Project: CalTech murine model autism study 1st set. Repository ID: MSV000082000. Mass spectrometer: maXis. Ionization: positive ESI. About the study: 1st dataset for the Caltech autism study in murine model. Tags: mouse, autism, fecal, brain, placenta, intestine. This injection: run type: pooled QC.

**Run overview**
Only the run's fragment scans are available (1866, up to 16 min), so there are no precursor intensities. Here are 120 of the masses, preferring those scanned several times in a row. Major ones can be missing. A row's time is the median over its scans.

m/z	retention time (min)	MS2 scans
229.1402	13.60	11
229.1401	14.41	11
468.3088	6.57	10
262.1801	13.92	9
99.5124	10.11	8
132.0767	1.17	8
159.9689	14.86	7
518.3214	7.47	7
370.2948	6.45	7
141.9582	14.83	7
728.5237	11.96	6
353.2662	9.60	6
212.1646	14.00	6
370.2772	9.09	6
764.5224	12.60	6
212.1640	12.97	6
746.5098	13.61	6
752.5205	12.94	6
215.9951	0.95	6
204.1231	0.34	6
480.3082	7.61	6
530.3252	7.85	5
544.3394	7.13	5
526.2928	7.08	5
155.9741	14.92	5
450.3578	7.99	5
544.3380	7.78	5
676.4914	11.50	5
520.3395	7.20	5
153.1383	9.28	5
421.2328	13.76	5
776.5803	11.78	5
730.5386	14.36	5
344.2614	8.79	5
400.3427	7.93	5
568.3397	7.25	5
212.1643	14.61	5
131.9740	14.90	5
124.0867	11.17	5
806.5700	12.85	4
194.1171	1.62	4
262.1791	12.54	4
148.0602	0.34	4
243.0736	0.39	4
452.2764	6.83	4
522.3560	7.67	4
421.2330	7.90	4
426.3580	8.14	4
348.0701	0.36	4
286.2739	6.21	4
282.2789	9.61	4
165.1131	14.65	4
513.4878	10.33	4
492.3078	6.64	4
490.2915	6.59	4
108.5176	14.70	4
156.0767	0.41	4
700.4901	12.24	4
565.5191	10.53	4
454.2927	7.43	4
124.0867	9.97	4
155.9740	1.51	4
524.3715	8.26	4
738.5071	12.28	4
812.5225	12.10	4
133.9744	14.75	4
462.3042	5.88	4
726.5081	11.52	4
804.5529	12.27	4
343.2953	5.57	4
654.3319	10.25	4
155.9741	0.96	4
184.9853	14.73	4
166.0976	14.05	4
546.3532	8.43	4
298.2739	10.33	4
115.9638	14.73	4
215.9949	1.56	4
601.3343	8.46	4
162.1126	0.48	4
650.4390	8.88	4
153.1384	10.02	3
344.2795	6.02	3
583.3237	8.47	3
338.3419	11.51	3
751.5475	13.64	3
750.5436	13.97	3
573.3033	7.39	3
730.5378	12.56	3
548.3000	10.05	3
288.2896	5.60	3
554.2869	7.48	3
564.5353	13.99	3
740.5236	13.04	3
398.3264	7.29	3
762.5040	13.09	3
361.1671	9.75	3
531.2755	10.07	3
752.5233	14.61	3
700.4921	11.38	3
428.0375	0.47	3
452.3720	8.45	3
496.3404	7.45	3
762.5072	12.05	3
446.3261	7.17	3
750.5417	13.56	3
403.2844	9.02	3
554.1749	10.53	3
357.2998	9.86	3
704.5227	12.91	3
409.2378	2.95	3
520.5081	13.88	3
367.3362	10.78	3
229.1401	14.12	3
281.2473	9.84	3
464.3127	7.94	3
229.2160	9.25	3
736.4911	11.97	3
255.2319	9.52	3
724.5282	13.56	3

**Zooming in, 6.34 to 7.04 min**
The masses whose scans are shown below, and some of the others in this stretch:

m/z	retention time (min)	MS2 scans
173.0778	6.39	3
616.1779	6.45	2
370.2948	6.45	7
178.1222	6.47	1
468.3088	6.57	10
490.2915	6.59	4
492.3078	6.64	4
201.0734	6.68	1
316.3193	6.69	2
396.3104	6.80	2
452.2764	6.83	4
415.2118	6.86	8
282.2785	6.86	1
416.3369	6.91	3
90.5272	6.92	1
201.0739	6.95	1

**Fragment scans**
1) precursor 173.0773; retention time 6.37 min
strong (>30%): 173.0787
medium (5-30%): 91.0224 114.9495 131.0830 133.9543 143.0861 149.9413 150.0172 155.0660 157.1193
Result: Neutral losses: H2O to 155.0660.

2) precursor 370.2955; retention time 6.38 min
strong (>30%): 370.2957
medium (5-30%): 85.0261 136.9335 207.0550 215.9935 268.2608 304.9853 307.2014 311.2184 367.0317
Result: Ion formula probably C21H40NO4+.

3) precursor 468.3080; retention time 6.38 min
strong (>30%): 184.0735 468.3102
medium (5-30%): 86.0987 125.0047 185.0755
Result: Ion formula C22H47NO7P+; adduct and structure open. Class: Glycerophospholipids. A better scan would help confirm this.
Annotated peaks:
- 468.3102 precursor
- 184.0735 C5H15NO4P+

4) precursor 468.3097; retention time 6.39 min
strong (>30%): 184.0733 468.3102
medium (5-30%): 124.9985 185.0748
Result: Ion formula C22H47NO7P+; adduct and structure open. Class: Glycerophospholipids. A better scan would help confirm this.
Annotated peaks:
- 468.3102 precursor
- 184.0733 C5H15NO4P+

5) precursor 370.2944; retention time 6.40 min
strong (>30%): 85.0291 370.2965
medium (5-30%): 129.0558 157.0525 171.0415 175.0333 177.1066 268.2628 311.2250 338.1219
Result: Ion formula C21H40NO4+; adduct and structure open.

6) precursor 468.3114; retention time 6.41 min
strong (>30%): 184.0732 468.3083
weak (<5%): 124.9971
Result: Ion formula probably C22H47NO7P+. A better scan would help confirm this.
Annotated peaks:
- 468.3083 precursor
- 184.0732 C5H15NO4P+

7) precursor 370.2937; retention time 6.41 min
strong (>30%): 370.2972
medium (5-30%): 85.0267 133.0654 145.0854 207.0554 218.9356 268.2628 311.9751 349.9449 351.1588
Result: Ion formula probably C21H40NO4+.

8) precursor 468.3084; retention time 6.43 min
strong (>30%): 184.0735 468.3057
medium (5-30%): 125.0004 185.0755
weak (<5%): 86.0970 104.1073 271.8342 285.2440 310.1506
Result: LPC 14:0, C22H46NO7P, [M+H]+; lysophosphatidylcholine by its class-specific fragments.
Annotated peaks:
- 468.3057 precursor
- 184.0735 C5H15NO4P+
- 125.0004 C2H6O4P+

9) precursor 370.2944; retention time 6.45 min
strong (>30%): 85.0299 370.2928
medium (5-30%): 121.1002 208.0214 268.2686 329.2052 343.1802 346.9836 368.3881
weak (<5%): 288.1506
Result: Ion formula probably C21H40NO4+.

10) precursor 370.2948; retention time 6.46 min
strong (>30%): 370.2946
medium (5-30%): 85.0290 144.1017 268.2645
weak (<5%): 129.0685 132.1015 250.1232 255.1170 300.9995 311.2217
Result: acylcarnitine; CAR 14:1; C21H39NO4; [M+H]+. The chain is known only by its carbons and double bonds.
Annotated peaks:
- 370.2946 precursor
- 311.2217 C18H31O4+
- 268.2645 C17H34NO+
- 144.1017 C7H14NO2+
- 132.1015 C6H14NO2+
- 85.0290 C4H5O2+

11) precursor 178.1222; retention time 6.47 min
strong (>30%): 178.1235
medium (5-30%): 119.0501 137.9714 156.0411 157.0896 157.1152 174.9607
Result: Ion formula probably C11H16NO+.

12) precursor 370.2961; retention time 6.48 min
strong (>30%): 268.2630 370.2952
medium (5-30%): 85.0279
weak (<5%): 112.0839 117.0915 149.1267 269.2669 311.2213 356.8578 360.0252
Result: [M+H]+ of CAR 14:1, C21H39NO4 (rule-based lipid annotation).
Annotated peaks:
- 370.2952 precursor
- 311.2213 C18H31O4+
- 268.2630 C17H34NO+
- 117.0915 C6H13O2+
- 85.0279 C4H5O2+

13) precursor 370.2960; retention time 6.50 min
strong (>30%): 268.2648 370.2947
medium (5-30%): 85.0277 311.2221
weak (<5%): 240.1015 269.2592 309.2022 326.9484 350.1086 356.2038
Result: Ion formula probably C21H40NO4+.
Annotated peaks:
- 370.2947 precursor
- 311.2221 C18H31O4+
- 268.2648 C17H34NO+
- 85.0277 C4H5O2+

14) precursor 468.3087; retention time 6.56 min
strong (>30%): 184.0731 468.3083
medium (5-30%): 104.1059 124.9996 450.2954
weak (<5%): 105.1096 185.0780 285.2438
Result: Fragments are those of a lysophosphatidylcholine. Mass fits LPC 14:0, C22H46NO7P, as [M+H]+.
Annotated peaks:
- 468.3083 precursor
- 450.2954 C22H45NO6P+
- 285.2438 C17H33O3+
- 184.0731 C5H15NO4P+
- 124.9996 C2H6O4P+
- 104.1059 C5H14NO+

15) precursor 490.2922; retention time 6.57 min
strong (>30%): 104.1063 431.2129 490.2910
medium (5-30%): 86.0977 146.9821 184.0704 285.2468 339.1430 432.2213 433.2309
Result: Elutes with scan 8, and together they fit one molecule, C22H46NO7P, as [M+H]+ there and [M+Na]+ here. That would make the ion C22H46NNaO7P+.

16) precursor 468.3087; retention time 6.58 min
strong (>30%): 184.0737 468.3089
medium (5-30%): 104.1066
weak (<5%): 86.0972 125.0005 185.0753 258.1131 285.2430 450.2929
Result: lysophosphatidylcholine; LPC 14:0; C22H46NO7P; [M+H]+.
Annotated peaks:
- 468.3089 precursor
- 285.2430 C17H33O3+
- 184.0737 C5H15NO4P+
- 125.0005 C2H6O4P+
- 104.1066 C5H14NO+

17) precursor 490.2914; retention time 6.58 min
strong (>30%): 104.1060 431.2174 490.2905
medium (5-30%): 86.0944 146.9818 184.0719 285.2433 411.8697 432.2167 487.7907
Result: Appears at about the same time as scan 8, and the two masses fit one molecule, C22H46NO7P, as [M+H]+ there and [M+Na]+ here. Tentatively the lipid LPC 14:0 (C22H46NO7P, [M+Na]+).
Annotated peaks:
- 490.2905 precursor
- 431.2174 C19H37NaO7P+
- 285.2433 C17H33O3+
- 146.9818 C2H5NaO4P+
- 104.1060 C5H14NO+

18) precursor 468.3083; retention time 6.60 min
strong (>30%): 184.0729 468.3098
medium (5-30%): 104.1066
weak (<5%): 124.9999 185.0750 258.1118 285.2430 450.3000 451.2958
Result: lysophosphatidylcholine; LPC 14:0; C22H46NO7P; [M+H]+.
Annotated peaks:
- 468.3098 precursor
- 450.3000 C22H45NO6P+
- 285.2430 C17H33O3+
- 184.0729 C5H15NO4P+
- 124.9999 C2H6O4P+
- 104.1066 C5H14NO+

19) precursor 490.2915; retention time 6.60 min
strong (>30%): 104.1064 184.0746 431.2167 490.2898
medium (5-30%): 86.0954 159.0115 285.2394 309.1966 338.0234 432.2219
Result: Elutes with scan 8, and together they fit one molecule, C22H46NO7P, as [M+H]+ there and [M+Na]+ here. [M+Na]+ of LPC 14:0, C22H46NO7P.
Annotated peaks:
- 490.2898 precursor
- 431.2167 C19H37NaO7P+
- 184.0746 C12H10NO+
- 104.1064 C5H14NO+
- 86.0954 C5H12N+

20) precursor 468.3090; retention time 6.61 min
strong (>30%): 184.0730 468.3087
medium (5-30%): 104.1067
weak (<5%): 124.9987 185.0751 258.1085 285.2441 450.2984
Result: [M+H]+ of LPC 14:0, C22H46NO7P (rule-based lipid annotation).
Annotated peaks:
- 468.3087 precursor
- 450.2984 C22H45NO6P+
- 285.2441 C17H33O3+
- 184.0730 C5H15NO4P+
- 124.9987 C2H6O4P+
- 104.1067 C5H14NO+

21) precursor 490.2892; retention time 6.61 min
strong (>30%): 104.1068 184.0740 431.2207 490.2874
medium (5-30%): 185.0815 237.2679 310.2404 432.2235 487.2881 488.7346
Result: Elutes with scan 8, and together they fit one molecule, C22H46NO7P, as [M+H]+ there and [M+Na]+ here. That would make the ion C22H46NNaO7P+.
Annotated peaks:
- 490.2874 precursor
- 185.0815 C9H13O4+
- 104.1068 C5H14NO+

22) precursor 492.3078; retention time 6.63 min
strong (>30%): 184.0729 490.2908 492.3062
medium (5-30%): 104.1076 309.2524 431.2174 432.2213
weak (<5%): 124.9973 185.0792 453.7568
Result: lysophosphatidylcholine; LPC 16:2; C24H46NO7P; [M+H]+. Double-bond position and branching are not determined.
Annotated peaks:
- 492.3062 precursor
- 184.0729 C5H15NO4P+
- 104.1076 C5H14NO+

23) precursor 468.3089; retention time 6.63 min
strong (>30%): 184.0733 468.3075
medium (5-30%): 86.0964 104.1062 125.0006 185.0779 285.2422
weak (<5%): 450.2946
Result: LPC 14:0, C22H46NO7P, [M+H]+; lysophosphatidylcholine by its class-specific fragments.
Annotated peaks:
- 468.3075 precursor
- 450.2946 C22H45NO6P+
- 285.2422 C17H33O3+
- 184.0733 C5H15NO4P+
- 125.0006 C2H6O4P+
- 104.1062 C5H14NO+
- 86.0964 C5H12N+

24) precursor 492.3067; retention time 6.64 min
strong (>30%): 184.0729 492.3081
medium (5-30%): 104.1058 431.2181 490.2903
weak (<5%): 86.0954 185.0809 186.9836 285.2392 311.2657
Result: [M+H]+ of LPC 16:2, C24H46NO7P (rule-based lipid annotation).
Annotated peaks:
- 492.3081 precursor
- 185.0809 C9H13O4+
- 184.0729 C5H15NO4P+
- 104.1058 C5H14NO+
- 86.0954 C5H12N+

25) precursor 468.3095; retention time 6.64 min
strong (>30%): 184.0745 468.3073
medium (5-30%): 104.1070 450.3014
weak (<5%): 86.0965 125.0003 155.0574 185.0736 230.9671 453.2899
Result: Fragments are those of a lysophosphatidylcholine. Mass fits LPC 14:0, C22H46NO7P, as [M+H]+.
Annotated peaks:
- 468.3073 precursor
- 125.0003 C2H6O4P+
- 104.1070 C5H14NO+

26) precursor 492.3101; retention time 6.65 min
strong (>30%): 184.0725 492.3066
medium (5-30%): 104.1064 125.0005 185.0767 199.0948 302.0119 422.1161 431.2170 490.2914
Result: [M+H]+ of LPC 16:2, C24H46NO7P (rule-based lipid annotation).
Annotated peaks:
- 492.3066 precursor
- 184.0725 C5H15NO4P+
- 125.0005 C2H6O4P+
- 104.1064 C5H14NO+

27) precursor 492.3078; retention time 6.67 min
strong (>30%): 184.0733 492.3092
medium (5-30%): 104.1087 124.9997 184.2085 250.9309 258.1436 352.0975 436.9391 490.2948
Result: Likely the lipid LPC 16:2 (C24H46NO7P, [M+H]+).
Annotated peaks:
- 492.3092 precursor
- 184.0733 C5H15NO4P+
- 124.9997 C2H6O4P+

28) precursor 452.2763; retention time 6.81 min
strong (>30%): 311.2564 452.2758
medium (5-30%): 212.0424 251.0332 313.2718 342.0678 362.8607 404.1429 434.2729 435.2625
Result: LPE 16:1, C21H42NO7P, [M+H]+; lysophosphatidylethanolamine by its class-specific fragments.
Annotated peaks:
- 452.2758 precursor
- 313.2718 C19H37O3+
- 311.2564 C19H35O3+

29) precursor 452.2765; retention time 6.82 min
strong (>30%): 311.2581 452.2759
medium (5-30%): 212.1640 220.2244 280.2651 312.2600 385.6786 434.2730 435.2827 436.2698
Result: LPE 16:1, C21H42NO7P, [M+H]+; lysophosphatidylethanolamine by its class-specific fragments.
Annotated peaks:
- 452.2759 precursor
- 311.2581 C19H35O3+
- 280.2651 C18H34NO+
- 212.1640 C12H22NO2+

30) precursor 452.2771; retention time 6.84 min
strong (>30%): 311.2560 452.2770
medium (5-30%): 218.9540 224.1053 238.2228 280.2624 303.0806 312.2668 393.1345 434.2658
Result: Lipid: LPE 16:1 (C21H42NO7P, [M+H]+). Double-bond position and branching are not determined.
Annotated peaks:
- 452.2770 precursor
- 434.2658 C21H41NO6P+
- 311.2560 C19H35O3+
- 280.2624 C18H34NO+

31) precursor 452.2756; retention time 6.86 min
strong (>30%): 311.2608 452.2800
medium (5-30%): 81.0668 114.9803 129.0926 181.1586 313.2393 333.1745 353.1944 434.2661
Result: LPE 16:1, C21H42NO7P, [M+H]+; lysophosphatidylethanolamine by its class-specific fragments.
Annotated peaks:
- 452.2800 precursor
- 434.2661 C21H41NO6P+
- 313.2393 C18H33O4+
- 181.1586 C12H21O+

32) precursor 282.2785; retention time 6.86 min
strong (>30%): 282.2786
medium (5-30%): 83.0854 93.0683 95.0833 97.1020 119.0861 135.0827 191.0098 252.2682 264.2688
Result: Likely formula C18H35NO ([M+H]+, ion C18H36NO+).

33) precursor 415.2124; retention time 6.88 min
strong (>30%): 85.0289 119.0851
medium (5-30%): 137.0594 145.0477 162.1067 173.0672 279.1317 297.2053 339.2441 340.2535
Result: Likely formula C24H30O6 ([M+H]+, ion C24H31O6+). A better scan would help confirm this.
Annotated peaks:
- 137.0594 C8H9O2+
- 119.0851 C9H11+
- 85.0289 C4H5O2+

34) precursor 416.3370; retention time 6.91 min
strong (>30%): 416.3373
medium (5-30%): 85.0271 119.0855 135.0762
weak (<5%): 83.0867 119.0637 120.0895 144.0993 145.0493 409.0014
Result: Ion formula probably C23H46NO5+.

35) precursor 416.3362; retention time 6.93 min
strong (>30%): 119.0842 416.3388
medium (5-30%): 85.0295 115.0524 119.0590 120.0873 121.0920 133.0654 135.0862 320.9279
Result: Unassigned.

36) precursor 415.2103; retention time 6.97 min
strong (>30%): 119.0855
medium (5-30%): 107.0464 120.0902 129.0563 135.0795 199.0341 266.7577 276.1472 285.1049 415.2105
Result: Likely formula C24H30O6 ([M+H]+, ion C24H31O6+).
Annotated peaks:
- 415.2105 precursor
- 135.0795 C9H11O+
- 119.0855 C9H11+

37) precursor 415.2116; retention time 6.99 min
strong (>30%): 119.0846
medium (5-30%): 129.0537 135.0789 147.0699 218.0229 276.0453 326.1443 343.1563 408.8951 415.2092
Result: Likely formula C24H30O6 ([M+H]+, ion C24H31O6+).
Annotated peaks:
- 415.2092 precursor
- 343.1563 C20H23O5+
- 129.0537 C6H9O3+
- 119.0846 C9H11+
Candidates for C24H30O6 [M+H]+, with the chance of each:
- Dimethyldibenzylidene sorbitol, Cc1ccc(C2OC3COC(c4ccc(C)c(C)c4)OC3C(C(O)CO)O2)cc1C, p=0.14
- CCc1ccc(C2OC3COC(c4ccc(CC)cc4)OC3C(C(O)CO)O2)cc1, p=0.06
- Cc1ccc(C)c(C2OC3COC(c4cc(C)ccc4C)OC3C(C(O)CO)O2)c1, p=0.04
- Cc1cc(C)cc(C2OC3COC(c4cc(C)cc(C)c4)OC3C(C(O)CO)O2)c1, p=0.04
- other, p=0.72

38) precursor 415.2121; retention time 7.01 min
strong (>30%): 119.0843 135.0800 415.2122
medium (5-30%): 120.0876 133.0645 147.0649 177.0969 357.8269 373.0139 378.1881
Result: Likely formula C24H30O6 ([M+H]+, ion C24H31O6+).
Annotated peaks:
- 415.2122 precursor
- 147.0649 C6H11O4+
- 135.0800 C9H11O+
- 133.0645 C9H9O+
- 119.0843 C9H11+

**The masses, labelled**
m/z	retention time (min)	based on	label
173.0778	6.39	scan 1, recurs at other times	unassigned (perhaps background, or a peak's tail)
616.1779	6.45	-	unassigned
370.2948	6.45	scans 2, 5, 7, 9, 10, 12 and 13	CAR 14:1, C21H39NO4 [M+H]+
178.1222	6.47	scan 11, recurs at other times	tentatively C11H16NO+ (perhaps background, or a peak's tail)
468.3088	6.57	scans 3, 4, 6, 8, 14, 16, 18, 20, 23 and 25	LPC 14:0, C22H46NO7P [M+H]+
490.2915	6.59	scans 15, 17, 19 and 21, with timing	probably [M+Na]+ of the molecule that gives 468.3088 (LPC 14:0)
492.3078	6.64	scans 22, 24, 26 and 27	LPC 16:2, C24H46NO7P [M+H]+
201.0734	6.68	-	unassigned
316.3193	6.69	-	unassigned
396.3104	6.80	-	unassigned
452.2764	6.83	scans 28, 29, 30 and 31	LPE 16:1, C21H42NO7P [M+H]+
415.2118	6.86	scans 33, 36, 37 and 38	probably C24H30O6 [M+H]+
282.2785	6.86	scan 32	probably C18H35NO [M+H]+
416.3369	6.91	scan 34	tentatively C23H46NO5+
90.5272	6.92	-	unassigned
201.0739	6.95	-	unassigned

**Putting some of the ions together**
- At 6.57 min, 2 masses probably come from one molecule, LPC 14:0 (C22H46NO7P): 468.3088 [M+H]+ and 490.2915 [M+Na]+.